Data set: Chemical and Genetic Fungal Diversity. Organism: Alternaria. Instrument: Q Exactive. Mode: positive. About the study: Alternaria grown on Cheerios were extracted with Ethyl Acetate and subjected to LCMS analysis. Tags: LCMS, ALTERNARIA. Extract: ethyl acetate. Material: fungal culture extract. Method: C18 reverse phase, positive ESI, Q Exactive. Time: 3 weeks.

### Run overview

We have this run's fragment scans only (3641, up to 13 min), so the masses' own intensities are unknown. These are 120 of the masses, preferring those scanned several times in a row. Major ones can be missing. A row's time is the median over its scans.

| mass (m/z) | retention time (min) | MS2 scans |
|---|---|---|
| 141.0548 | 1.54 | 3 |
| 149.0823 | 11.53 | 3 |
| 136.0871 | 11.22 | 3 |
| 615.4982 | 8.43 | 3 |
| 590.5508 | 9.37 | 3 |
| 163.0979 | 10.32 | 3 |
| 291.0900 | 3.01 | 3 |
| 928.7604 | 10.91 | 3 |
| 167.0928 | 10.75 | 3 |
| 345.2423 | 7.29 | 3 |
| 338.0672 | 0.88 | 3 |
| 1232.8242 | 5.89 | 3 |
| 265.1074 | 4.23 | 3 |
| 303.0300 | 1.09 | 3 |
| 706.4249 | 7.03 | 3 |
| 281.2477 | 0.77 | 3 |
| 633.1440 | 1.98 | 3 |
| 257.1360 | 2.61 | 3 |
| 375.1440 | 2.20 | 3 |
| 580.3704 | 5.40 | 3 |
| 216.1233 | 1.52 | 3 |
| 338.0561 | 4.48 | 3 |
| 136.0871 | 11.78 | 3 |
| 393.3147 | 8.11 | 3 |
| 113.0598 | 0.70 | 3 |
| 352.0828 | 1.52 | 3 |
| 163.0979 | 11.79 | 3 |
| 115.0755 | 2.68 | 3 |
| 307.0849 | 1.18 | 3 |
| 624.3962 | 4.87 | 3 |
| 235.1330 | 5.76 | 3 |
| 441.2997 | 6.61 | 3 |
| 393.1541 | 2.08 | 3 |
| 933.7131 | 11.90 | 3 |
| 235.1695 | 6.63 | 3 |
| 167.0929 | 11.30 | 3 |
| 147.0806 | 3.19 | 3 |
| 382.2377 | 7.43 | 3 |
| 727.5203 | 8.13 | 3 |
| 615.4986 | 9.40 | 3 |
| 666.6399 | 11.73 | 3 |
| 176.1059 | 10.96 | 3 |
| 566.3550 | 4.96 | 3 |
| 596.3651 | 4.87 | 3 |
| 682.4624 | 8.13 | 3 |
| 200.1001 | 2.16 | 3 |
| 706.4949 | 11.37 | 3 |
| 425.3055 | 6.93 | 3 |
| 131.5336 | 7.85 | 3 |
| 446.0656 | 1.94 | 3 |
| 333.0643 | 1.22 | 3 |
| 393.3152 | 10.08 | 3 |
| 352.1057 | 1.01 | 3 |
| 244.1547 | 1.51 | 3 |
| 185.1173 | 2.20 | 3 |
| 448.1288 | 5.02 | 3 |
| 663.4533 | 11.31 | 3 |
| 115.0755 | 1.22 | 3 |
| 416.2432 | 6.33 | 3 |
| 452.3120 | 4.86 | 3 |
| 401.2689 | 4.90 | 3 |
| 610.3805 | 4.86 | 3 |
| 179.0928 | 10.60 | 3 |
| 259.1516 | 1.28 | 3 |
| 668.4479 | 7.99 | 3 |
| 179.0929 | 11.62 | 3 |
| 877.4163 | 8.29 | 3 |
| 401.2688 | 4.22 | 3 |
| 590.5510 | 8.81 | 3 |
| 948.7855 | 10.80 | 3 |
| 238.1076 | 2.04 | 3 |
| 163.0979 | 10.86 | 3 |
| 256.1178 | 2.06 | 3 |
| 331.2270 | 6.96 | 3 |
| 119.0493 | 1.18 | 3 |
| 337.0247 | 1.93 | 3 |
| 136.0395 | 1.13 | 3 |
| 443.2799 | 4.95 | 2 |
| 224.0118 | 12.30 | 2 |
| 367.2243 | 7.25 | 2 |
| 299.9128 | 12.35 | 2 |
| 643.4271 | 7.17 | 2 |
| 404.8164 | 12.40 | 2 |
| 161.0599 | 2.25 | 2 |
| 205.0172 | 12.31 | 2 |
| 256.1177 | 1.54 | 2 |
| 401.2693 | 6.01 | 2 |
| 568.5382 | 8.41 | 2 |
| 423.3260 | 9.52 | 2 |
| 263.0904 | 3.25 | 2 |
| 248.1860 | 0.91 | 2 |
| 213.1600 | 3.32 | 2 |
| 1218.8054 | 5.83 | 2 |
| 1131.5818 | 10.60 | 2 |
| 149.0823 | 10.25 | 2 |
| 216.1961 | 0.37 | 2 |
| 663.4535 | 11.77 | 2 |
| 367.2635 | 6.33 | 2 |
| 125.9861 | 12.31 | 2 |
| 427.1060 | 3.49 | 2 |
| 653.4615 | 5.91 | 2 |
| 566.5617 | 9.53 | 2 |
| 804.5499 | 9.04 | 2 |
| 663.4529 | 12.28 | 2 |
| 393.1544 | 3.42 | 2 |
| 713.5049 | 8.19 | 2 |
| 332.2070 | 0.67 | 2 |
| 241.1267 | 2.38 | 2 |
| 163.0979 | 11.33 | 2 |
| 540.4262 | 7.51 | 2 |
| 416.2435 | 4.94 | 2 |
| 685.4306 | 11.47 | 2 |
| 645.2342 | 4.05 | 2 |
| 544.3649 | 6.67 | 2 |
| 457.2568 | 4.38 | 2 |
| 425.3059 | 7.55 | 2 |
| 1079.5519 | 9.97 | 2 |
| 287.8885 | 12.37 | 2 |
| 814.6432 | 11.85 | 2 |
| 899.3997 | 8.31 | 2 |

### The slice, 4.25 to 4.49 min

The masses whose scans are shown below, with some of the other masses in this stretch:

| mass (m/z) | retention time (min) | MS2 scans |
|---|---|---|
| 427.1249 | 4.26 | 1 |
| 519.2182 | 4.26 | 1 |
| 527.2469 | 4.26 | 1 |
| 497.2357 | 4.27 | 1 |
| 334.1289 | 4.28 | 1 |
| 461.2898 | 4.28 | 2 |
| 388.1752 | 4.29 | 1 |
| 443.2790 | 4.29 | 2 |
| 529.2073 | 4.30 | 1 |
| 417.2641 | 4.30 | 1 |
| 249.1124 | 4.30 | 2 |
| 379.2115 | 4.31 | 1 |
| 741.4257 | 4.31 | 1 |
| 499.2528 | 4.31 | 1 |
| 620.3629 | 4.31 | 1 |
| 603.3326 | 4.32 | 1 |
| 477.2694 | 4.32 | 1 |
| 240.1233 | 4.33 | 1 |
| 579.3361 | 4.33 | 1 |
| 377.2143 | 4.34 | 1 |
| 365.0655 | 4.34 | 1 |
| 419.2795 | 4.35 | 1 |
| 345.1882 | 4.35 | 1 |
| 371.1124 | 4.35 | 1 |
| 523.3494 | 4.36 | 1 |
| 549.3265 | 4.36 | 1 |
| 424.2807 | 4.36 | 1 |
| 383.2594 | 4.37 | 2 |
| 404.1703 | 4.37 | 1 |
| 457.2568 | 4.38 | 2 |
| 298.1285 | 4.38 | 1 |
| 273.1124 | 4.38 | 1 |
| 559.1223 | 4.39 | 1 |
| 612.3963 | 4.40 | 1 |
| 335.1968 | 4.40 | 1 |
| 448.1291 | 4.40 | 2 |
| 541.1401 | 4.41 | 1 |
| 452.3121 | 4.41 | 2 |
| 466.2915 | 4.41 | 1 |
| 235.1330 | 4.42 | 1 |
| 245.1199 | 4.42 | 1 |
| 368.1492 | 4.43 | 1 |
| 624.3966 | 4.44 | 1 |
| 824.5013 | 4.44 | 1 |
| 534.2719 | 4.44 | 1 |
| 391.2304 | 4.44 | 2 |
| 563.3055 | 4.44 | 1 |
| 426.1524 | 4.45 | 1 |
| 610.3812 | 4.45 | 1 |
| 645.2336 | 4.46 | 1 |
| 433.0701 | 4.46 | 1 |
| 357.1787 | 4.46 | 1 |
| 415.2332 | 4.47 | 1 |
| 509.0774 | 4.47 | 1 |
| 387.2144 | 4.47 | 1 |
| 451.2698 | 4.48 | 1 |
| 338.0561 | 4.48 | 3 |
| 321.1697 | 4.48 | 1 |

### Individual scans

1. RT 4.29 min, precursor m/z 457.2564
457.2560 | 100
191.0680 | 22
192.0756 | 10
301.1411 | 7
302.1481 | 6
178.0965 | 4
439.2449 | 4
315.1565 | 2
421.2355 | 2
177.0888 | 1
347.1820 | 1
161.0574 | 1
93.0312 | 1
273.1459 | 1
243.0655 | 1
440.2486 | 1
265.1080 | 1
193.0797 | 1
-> C25H38NaO6+; most likely C25H38O6 as [M+Na]+. No structure assigned.
Annotated peaks:
- 161.0574 C8H10NaO2+
- 177.0888 C9H14NaO2+
- 191.0680 C9H12NaO3+
- 301.1411 C16H22NaO4+
- 302.1481 C16H23NaO4+•
- 315.1565 C17H24NaO4+
- 347.1820 C18H28NaO5+
- 439.2449 C25H36NaO5+ loss of H2O
- 457.2560 C25H38NaO6+ precursor

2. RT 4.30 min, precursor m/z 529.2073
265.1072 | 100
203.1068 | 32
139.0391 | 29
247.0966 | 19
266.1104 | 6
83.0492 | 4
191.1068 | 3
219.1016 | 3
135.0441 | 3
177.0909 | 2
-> Composition C28H33O10+; not identified further.
Annotated peaks:
- 139.0391 C7H7O3+
- 203.1068 C13H15O2+
- 247.0966 C14H15O4+
- 265.1072 C14H17O5+

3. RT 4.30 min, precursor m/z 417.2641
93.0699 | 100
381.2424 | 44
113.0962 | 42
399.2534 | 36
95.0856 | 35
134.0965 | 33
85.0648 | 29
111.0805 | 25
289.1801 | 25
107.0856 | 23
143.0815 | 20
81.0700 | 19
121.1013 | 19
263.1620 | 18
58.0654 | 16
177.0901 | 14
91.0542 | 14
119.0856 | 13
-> Composition C25H37O5+; not identified further.
Annotated peaks:
- 81.0700 C6H9+
- 85.0648 C5H9O+
- 91.0542 C7H7+
- 93.0699 C7H9+
- 95.0856 C7H11+
- 107.0856 C8H11+
- 111.0805 C7H11O+
- 113.0962 C7H13O+
- 119.0856 C9H11+
- 121.1013 C9H13+
- 289.1801 C18H25O3+
- 381.2424 C25H33O3+ loss of 2 H2O
- 399.2534 C25H35O4+ loss of H2O

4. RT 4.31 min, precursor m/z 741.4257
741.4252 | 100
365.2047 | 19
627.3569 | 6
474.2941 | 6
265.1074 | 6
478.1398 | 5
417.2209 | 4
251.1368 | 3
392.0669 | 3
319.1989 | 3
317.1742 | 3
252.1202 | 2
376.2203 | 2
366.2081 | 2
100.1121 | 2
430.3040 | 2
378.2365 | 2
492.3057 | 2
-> Low-mass fragments fit 100.1121 C6H14N+.

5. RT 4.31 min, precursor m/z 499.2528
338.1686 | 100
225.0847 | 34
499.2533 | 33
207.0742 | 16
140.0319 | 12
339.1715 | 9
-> Best ion formula, uncertain: C24H36N4NaO6+.
Annotated peaks:
- 140.0319 C4H7NNaO3+
- 207.0742 C8H12N2NaO3+
- 225.0847 C8H14N2NaO4+
- 338.1686 C14H25N3NaO5+
- 499.2533 C24H36N4NaO6+ precursor

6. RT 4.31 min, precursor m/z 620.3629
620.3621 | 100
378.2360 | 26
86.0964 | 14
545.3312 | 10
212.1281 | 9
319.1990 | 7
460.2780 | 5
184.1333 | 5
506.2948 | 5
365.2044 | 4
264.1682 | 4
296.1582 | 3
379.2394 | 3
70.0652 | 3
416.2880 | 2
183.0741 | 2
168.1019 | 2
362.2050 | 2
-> C29H51N5NaO8+; most likely C29H51N5O8 as [M+Na]+. No structure assigned. Class: Carboxylic acids and derivatives.
Annotated peaks:
- 70.0652 C4H8N+
- 86.0964 C5H12N+
- 168.1019 C9H14NO2+
- 183.0741 C6H12N2NaO3+
- 184.1333 C10H18NO2+
- 212.1281 C11H18NO3+
- 264.1682 C12H23N3NaO2+
- 296.1582 C12H23N3NaO4+
- 506.2948 C23H41N5NaO6+
- 545.3312 C27H46N4NaO6+ loss of C2H5NO2
- 620.3621 C29H51N5NaO8+ precursor

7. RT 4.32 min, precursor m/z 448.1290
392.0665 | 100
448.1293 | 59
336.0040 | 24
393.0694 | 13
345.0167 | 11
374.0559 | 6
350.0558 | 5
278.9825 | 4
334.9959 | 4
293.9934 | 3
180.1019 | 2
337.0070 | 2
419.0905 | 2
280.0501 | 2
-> Reads as metal adduct ion.

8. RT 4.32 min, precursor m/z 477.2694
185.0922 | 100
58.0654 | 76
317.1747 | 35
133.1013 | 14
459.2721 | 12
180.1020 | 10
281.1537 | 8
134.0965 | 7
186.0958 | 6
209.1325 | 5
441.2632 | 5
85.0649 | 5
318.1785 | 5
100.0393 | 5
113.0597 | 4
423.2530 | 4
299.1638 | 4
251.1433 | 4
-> Low-mass fragments fit 134.0965 C9H12N+, 133.1013 C10H13+, 85.0649 C5H9O+, 58.0654 C3H8N+.

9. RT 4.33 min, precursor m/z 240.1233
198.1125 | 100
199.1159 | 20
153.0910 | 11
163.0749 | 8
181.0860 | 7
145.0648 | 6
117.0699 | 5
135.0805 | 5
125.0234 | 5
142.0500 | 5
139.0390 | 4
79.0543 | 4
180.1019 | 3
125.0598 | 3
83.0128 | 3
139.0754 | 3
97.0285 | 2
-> C12H18NO4+; most likely C12H17NO4 as [M+H]+. No structure assigned.
Annotated peaks:
- 117.0699 C9H9+
- 125.0234 C6H5O3+
- 135.0805 C9H11O+
- 142.0500 C6H8NO3+ loss of C6H10O
- 145.0648 C10H9O+
- 153.0910 C9H13O2+ loss of C3H5NO2
- 163.0749 C10H11O2+ loss of C2H7NO2
- 181.0860 C10H13O3+ loss of C2H5NO
- 198.1125 C10H16NO3+ loss of C2H2O

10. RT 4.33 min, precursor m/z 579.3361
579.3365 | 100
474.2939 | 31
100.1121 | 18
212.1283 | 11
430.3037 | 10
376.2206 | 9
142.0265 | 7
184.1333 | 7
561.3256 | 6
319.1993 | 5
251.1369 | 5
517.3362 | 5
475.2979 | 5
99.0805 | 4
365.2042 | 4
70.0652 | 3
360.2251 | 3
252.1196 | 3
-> C27H48N4NaO8+; most likely C27H48N4O8 as [M+Na]+. No structure assigned.
Annotated peaks:
- 70.0652 C4H8N+
- 99.0805 C6H11O+
- 100.1121 C6H14N+
- 142.0265 C7H5NNaO+
- 184.1333 C10H18NO2+
- 212.1283 C11H18NO3+
- 251.1369 C11H20N2NaO3+
- 252.1196 C8H18N3O6+
- 319.1993 C16H28N2NaO3+
- 360.2251 C18H31N3NaO3+
- 376.2206 C18H31N3NaO4+
- 430.3037 C23H41N3NaO3+
- 474.2939 C24H41N3NaO5+
- 517.3362 C26H46N4NaO5+ loss of CH2O3
- 561.3256 C27H46N4NaO7+ loss of H2O
- 579.3365 C27H48N4NaO8+ precursor

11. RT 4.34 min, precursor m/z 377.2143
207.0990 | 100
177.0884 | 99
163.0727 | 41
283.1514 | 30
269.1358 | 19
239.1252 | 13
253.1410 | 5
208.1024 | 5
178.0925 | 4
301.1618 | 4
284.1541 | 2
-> [M+H]+ of C14H28N6O6; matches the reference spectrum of COCN(CO)c1nc(N(COC)COC)nc(N(COC)COC)n1.
Annotated peaks:
- 163.0727 C6H7N6+
- 177.0884 C7H9N6+
- 207.0990 C8H11N6O+
- 283.1514 C11H19N6O3+
- 301.1618 C11H21N6O4+ loss of C3H8O2

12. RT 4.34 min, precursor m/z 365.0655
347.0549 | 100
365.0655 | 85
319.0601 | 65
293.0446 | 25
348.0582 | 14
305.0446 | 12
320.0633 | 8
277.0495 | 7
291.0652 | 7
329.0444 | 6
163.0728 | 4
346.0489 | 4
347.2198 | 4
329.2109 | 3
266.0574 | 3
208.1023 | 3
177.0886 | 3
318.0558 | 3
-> C20H13O7+; most likely C20H12O7 as [M+H]+. No structure assigned.
Annotated peaks:
- 277.0495 C17H9O4+ loss of C3H4O3
- 291.0652 C18H11O4+ loss of C2H2O3
- 293.0446 C17H9O5+ loss of C3H4O2
- 319.0601 C19H11O5+ loss of CH2O2
- 347.0549 C20H11O6+ loss of H2O
- 365.0655 C20H13O7+ precursor

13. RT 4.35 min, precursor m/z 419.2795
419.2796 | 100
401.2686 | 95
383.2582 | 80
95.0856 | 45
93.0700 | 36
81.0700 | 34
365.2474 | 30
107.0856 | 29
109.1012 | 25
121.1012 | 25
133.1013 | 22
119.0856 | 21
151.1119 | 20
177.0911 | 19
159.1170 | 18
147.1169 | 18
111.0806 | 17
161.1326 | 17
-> C25H39O5+; most likely C25H38O5 as [M+H]+. No structure assigned.
Annotated peaks:
- 81.0700 C6H9+
- 93.0700 C7H9+
- 95.0856 C7H11+
- 107.0856 C8H11+
- 109.1012 C8H13+
- 111.0806 C7H11O+
- 119.0856 C9H11+
- 121.1012 C9H13+
- 133.1013 C10H13+
- 147.1169 C11H15+
- 151.1119 C10H15O+
- 159.1170 C12H15+
- 161.1326 C12H17+
- 177.0911 C11H13O2+
- 365.2474 C25H33O2+ loss of 3 H2O
- 383.2582 C25H35O3+ loss of 2 H2O
- 401.2686 C25H37O4+ loss of H2O
- 419.2796 C25H39O5+ precursor

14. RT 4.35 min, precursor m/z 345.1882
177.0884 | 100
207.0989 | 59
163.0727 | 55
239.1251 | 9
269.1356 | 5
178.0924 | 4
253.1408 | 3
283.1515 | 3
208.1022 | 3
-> Best ion formula, uncertain: C13H25N6O5+. This ion alone may not settle the call.
Annotated peaks:
- 163.0727 C6H7N6+
- 177.0884 C7H9N6+
- 239.1251 C9H15N6O2+
- 269.1356 C10H17N6O3+ loss of C3H8O2

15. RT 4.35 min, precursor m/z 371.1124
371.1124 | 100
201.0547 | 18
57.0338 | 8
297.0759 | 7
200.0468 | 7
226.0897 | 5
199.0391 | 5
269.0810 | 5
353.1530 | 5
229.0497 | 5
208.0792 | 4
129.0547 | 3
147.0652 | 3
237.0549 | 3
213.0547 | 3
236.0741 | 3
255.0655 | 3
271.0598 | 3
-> C20H19O7+; most likely C20H18O7 as [M+H]+. No structure assigned.
Annotated peaks:
- 57.0338 C3H5O+
- 129.0547 C6H9O3+
- 147.0652 C6H11O4+
- 199.0391 C12H7O3+
- 200.0468 C12H8O3+•
- 201.0547 C12H9O3+
- 213.0547 C13H9O3+
- 229.0497 C13H9O4+
- 237.0549 C15H9O3+
- 255.0655 C15H11O4+
- 269.0810 C16H13O4+
- 271.0598 C15H11O5+
- 297.0759 C17H13O5+ loss of C3H6O2
- 371.1124 C20H19O7+ precursor

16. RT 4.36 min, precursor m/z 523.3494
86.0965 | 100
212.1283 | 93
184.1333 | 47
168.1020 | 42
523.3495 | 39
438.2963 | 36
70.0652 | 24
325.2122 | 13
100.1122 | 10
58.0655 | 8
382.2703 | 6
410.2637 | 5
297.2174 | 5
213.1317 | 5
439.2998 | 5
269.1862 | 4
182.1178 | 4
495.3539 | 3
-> C27H47N4O6+; most likely C27H46N4O6 as [M+H]+. No structure assigned. Class: Peptidomimetics.
Annotated peaks:
- 58.0655 C3H8N+
- 70.0652 C4H8N+
- 86.0965 C5H12N+
- 100.1122 C6H14N+
- 168.1020 C9H14NO2+
- 184.1333 C10H18NO2+
- 212.1283 C11H18NO3+
- 297.2174 C16H29N2O3+
- 325.2122 C17H29N2O4+
- 382.2703 C20H36N3O4+
- 410.2637 C21H36N3O5+
- 438.2963 C23H40N3O5+ loss of C4H7NO
- 523.3495 C27H47N4O6+ precursor

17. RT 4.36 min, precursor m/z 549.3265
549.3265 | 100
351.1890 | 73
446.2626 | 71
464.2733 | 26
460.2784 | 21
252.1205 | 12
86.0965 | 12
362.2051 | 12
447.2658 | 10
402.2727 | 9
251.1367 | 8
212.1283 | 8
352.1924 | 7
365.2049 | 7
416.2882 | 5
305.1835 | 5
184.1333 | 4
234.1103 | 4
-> Best ion formula, uncertain: C26H46N4NaO7+.
Annotated peaks:
- 86.0965 C5H12N+
- 184.1333 C10H18NO2+
- 212.1283 C11H18NO3+
- 234.1103 C11H17NNaO3+
- 251.1367 C11H20N2NaO3+
- 252.1205 C11H19NNaO4+
- 362.2051 C17H29N3NaO4+
- 402.2727 C21H37N3NaO3+
- 416.2882 C22H39N3NaO3+
- 446.2626 C22H37N3NaO5+
- 460.2784 C23H39N3NaO5+ loss of C3H7NO2
- 464.2733 C22H39N3NaO6+ loss of C4H7NO
- 549.3265 C26H46N4NaO7+ precursor

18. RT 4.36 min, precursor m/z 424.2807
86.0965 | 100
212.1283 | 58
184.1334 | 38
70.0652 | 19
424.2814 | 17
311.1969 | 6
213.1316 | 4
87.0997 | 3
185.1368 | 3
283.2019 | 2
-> C22H38N3O5+; most likely C22H37N3O5 as [M+H]+. No structure assigned.
Annotated peaks:
- 70.0652 C4H8N+
- 86.0965 C5H12N+
- 184.1334 C10H18NO2+
- 212.1283 C11H18NO3+
- 311.1969 C16H27N2O4+
- 424.2814 C22H38N3O5+ precursor

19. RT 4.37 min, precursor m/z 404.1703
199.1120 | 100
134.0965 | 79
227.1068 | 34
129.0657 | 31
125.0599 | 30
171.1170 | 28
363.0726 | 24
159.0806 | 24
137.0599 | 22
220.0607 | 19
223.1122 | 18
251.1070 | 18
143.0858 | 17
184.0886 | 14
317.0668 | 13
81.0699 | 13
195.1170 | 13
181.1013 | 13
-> Best ion formula, uncertain: C21H26NO7+. A better scan would help confirm this.
Annotated peaks:
- 81.0699 C6H9+
- 125.0599 C7H9O2+
- 134.0965 C9H12N+
- 137.0599 C8H9O2+
- 143.0858 C11H11+
- 159.0806 C11H11O+
- 171.1170 C13H15+
- 181.1013 C14H13+
- 184.0886 C13H12O+•
- 195.1170 C15H15+
- 199.1120 C14H15O+
- 220.0607 C11H10NO4+
- 223.1122 C16H15O+
- 227.1068 C15H15O2+
- 251.1070 C17H15O2+
- 317.0668 C16H13O7+ loss of C5H13N

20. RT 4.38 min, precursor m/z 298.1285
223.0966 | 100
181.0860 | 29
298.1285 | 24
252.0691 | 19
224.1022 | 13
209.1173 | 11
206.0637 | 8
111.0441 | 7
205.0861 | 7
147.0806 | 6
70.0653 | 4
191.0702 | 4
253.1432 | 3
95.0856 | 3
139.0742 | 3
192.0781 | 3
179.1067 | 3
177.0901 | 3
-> Best ion formula, uncertain: C14H20NO6+.
Annotated peaks:
- 111.0441 C6H7O2+
- 147.0806 C10H11O+
- 181.0860 C10H13O3+
- 205.0861 C12H13O3+ loss of C2H7NO3
- 209.1173 C12H17O3+ loss of C2H3NO3
- 223.0966 C12H15O4+ loss of C2H5NO2
- 298.1285 C14H20NO6+ precursor

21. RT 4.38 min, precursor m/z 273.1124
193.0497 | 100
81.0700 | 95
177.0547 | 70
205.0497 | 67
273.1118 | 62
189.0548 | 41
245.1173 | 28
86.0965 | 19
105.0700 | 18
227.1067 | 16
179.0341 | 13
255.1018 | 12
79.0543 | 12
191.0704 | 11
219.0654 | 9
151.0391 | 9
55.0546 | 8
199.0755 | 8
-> Level 4: C16H17O4+.
Annotated peaks:
- 55.0546 C4H7+
- 79.0543 C6H7+
- 81.0700 C6H9+
- 105.0700 C8H9+
- 151.0391 C8H7O3+
- 177.0547 C10H9O3+ loss of C6H8O
- 179.0341 C9H7O4+ loss of C7H10
- 189.0548 C11H9O3+ loss of C5H8O
- 191.0704 C11H11O3+ loss of C5H6O
- 193.0497 C10H9O4+ loss of C6H8
- 199.0755 C13H11O2+ loss of C3H6O2
- 205.0497 C11H9O4+ loss of C5H8
- 219.0654 C12H11O4+ loss of C4H6
- 227.1067 C15H15O2+ loss of CH2O2
- 245.1173 C15H17O3+ loss of CO
- 255.1018 C16H15O3+ loss of H2O
- 273.1118 C16H17O4+ precursor

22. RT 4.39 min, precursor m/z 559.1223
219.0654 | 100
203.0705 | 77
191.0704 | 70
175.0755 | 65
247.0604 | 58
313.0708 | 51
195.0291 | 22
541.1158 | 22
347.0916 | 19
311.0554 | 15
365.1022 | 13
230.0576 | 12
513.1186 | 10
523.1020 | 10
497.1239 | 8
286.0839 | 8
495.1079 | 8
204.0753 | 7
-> C30H23O11+; most likely C30H22O11 as [M+H]+. No structure assigned.
Annotated peaks:
- 175.0755 C11H11O2+
- 191.0704 C11H11O3+
- 195.0291 C9H7O5+
- 203.0705 C12H11O3+
- 219.0654 C12H11O4+
- 230.0576 C13H10O4+•
- 247.0604 C13H11O5+
- 311.0554 C17H11O6+
- 313.0708 C17H13O6+
- 347.0916 C21H15O5+
- 365.1022 C21H17O6+
- 495.1079 C29H19O8+ loss of CH2O2 + H2O
- 497.1239 C29H21O8+ loss of CH2O3
- 513.1186 C29H21O9+ loss of CH2O2
- 523.1020 C30H19O9+ loss of 2 H2O

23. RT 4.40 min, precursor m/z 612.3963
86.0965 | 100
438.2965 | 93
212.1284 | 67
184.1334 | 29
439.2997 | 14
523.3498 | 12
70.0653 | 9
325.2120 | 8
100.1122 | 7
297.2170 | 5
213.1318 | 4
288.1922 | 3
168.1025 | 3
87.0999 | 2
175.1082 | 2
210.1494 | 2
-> C30H54N5O8+; most likely C30H53N5O8 as [M+H]+. No structure assigned.
Annotated peaks:
- 70.0653 C4H8N+
- 86.0965 C5H12N+
- 100.1122 C6H14N+
- 184.1334 C10H18NO2+
- 212.1284 C11H18NO3+
- 297.2170 C16H29N2O3+
- 325.2120 C17H29N2O4+
- 438.2965 C23H40N3O5+
- 523.3498 C27H47N4O6+ loss of C3H7NO2

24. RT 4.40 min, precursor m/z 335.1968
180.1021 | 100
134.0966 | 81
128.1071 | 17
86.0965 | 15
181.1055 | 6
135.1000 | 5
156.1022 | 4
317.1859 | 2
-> C18H27N2O4+; most likely C18H26N2O4 as [M+H]+. No structure assigned.
Annotated peaks:
- 86.0965 C5H12N+
- 128.1071 C7H14NO+
- 134.0966 C9H12N+
- 180.1021 C10H14NO2+
Chance of each structure for C18H26N2O4 [M+H]+:
- 24% Simplicilliumtide H, CCC(C)C(NC(C)=O)C(=O)N(C)C(Cc1ccccc1)C(=O)O
- 6% CC(=O)NC(CC(C)C)C(=O)N(C)C(Cc1ccccc1)C(=O)O (in silico)
- 70% other

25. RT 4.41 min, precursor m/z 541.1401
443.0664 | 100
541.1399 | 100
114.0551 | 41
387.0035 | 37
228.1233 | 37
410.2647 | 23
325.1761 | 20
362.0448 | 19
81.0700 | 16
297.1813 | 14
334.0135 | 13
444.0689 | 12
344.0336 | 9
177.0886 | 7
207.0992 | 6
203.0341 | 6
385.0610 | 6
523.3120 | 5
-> Low-mass fragments fit 114.0551 C5H8NO2+, 81.0700 C6H9+. Ranked ion formulas (unconfirmed): C17H31N2NaO14P+, score 0.15.

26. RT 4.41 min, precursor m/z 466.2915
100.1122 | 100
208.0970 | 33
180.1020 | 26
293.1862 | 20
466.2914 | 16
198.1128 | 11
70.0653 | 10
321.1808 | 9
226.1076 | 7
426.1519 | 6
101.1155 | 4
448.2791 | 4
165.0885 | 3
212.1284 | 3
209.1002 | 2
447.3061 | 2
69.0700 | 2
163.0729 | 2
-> Best ion formula, uncertain: C24H40N3O6+.
Annotated peaks:
- 70.0653 C4H8N+
- 100.1122 C6H14N+
- 180.1020 C10H14NO2+
- 198.1128 C10H16NO3+
- 208.0970 C11H14NO3+
- 226.1076 C11H16NO4+
- 293.1862 C16H25N2O3+
- 321.1808 C17H25N2O4+
- 466.2914 C24H40N3O6+ precursor

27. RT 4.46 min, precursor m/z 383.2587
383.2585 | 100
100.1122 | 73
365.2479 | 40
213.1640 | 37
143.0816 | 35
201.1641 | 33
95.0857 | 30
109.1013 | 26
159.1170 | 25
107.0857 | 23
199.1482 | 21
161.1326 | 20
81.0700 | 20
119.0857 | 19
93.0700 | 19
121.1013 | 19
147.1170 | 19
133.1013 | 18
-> Comes out with scan 13, and together they fit one molecule, C25H38O5, as [M+H]+ there and [M+H-2H2O]+ here. That would make the ion C25H35O3+.
Annotated peaks:
- 81.0700 C6H9+
- 93.0700 C7H9+
- 95.0857 C7H11+
- 107.0857 C8H11+
- 109.1013 C8H13+
- 119.0857 C9H11+
- 121.1013 C9H13+
- 133.1013 C10H13+
- 147.1170 C11H15+
- 159.1170 C12H15+
- 161.1326 C12H17+
- 199.1482 C15H19+
- 201.1641 C15H21+
- 213.1640 C16H21+
- 365.2479 C25H33O2+ loss of H2O
- 383.2585 C25H35O3+ precursor
Chance of each structure:
- 10% Ophiobolin A, CC(C)=CC1CC(C)C2(CCC3(C)CC4C(C(=O)CC4(C)O)C(C=O)=CCC32)O1 as [M+H-H2O]+
- 9% CC(C=O)=CC=CC=C(C)C=CC=C(C)C=C=C1C(C)(C)CC(O)CC1(C)O as [M+H]+
- 81% other

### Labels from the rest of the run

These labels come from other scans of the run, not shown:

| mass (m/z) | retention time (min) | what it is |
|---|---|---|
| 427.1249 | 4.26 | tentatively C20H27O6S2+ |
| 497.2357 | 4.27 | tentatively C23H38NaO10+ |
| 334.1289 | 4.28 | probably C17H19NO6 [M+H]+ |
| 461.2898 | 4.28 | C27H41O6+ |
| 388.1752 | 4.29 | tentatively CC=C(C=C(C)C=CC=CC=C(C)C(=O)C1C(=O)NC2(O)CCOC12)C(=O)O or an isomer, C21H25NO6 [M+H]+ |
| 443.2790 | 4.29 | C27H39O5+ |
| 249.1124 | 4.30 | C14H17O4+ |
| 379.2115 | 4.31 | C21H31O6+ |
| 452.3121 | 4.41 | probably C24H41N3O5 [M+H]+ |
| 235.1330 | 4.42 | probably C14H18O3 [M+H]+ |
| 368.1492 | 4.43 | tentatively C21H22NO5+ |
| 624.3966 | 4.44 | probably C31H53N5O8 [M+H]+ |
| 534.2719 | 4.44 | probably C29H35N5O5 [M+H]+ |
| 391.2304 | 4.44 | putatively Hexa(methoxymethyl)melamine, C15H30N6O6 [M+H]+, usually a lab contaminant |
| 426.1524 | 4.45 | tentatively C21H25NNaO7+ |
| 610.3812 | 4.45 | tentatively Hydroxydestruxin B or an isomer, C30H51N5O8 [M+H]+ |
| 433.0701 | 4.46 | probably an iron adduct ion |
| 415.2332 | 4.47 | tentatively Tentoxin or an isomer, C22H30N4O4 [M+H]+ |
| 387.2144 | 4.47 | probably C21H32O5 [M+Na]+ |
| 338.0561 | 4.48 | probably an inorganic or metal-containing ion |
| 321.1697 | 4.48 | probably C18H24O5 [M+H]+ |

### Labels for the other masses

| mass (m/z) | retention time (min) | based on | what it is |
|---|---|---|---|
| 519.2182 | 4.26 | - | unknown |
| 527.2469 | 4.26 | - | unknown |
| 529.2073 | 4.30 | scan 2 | C28H33O10+ |
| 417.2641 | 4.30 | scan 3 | C25H37O5+ |
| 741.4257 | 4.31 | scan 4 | unknown |
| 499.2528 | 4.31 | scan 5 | tentatively C24H36N4NaO6+ |
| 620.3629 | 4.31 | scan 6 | probably C29H51N5O8 [M+Na]+ |
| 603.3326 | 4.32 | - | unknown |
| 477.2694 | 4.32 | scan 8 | unknown |
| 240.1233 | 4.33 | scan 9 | probably C12H17NO4 [M+H]+ |
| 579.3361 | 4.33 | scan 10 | probably C27H48N4O8 [M+Na]+ |
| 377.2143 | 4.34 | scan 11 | putatively COCN(CO)c1nc(N(COC)COC)nc(N(COC)COC)n1, C14H28N6O6 [M+H]+, usually a lab contaminant |
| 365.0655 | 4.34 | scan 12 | probably C20H12O7 [M+H]+ |
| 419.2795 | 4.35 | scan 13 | probably C25H38O5 [M+H]+ |
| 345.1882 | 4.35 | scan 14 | tentatively C13H25N6O5+ |
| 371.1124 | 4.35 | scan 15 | probably C20H18O7 [M+H]+ |
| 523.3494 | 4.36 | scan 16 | probably C27H46N4O6 [M+H]+ |
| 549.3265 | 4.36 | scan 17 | tentatively C26H46N4NaO7+ |
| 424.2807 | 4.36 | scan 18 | probably C22H37N3O5 [M+H]+ |
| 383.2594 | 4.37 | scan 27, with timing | probably [M+H-2H2O]+ of the molecule that gives 419.2795 (C25H38O5) |
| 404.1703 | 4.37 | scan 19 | tentatively C21H26NO7+ |
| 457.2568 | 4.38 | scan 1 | probably C25H38O6 [M+Na]+ |
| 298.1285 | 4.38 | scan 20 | tentatively C14H20NO6+ |
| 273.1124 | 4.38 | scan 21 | C16H17O4+ |
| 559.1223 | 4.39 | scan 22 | probably C30H22O11 [M+H]+ |
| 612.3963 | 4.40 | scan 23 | probably C30H53N5O8 [M+H]+ |
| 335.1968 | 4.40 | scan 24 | probably C18H26N2O4 [M+H]+ |
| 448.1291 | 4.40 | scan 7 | probably a metal adduct ion |
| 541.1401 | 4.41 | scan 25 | unknown |
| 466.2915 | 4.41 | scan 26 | tentatively C24H40N3O6+ |
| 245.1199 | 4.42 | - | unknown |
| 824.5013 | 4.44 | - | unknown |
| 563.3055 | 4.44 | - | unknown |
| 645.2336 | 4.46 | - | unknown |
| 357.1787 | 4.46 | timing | probably [M+Na]+ of the molecule that gives 335.1968 (C18H26N2O4) |
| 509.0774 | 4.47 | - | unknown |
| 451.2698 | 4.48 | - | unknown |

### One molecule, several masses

- At 4.35 min, 2 masses probably come from one molecule, C25H38O5: 419.2795 [M+H]+ and 383.2594 [M+H-2H2O]+.
- At 4.40 min, 2 masses probably come from one molecule, C18H26N2O4: 335.1968 [M+H]+ and 357.1787 [M+Na]+.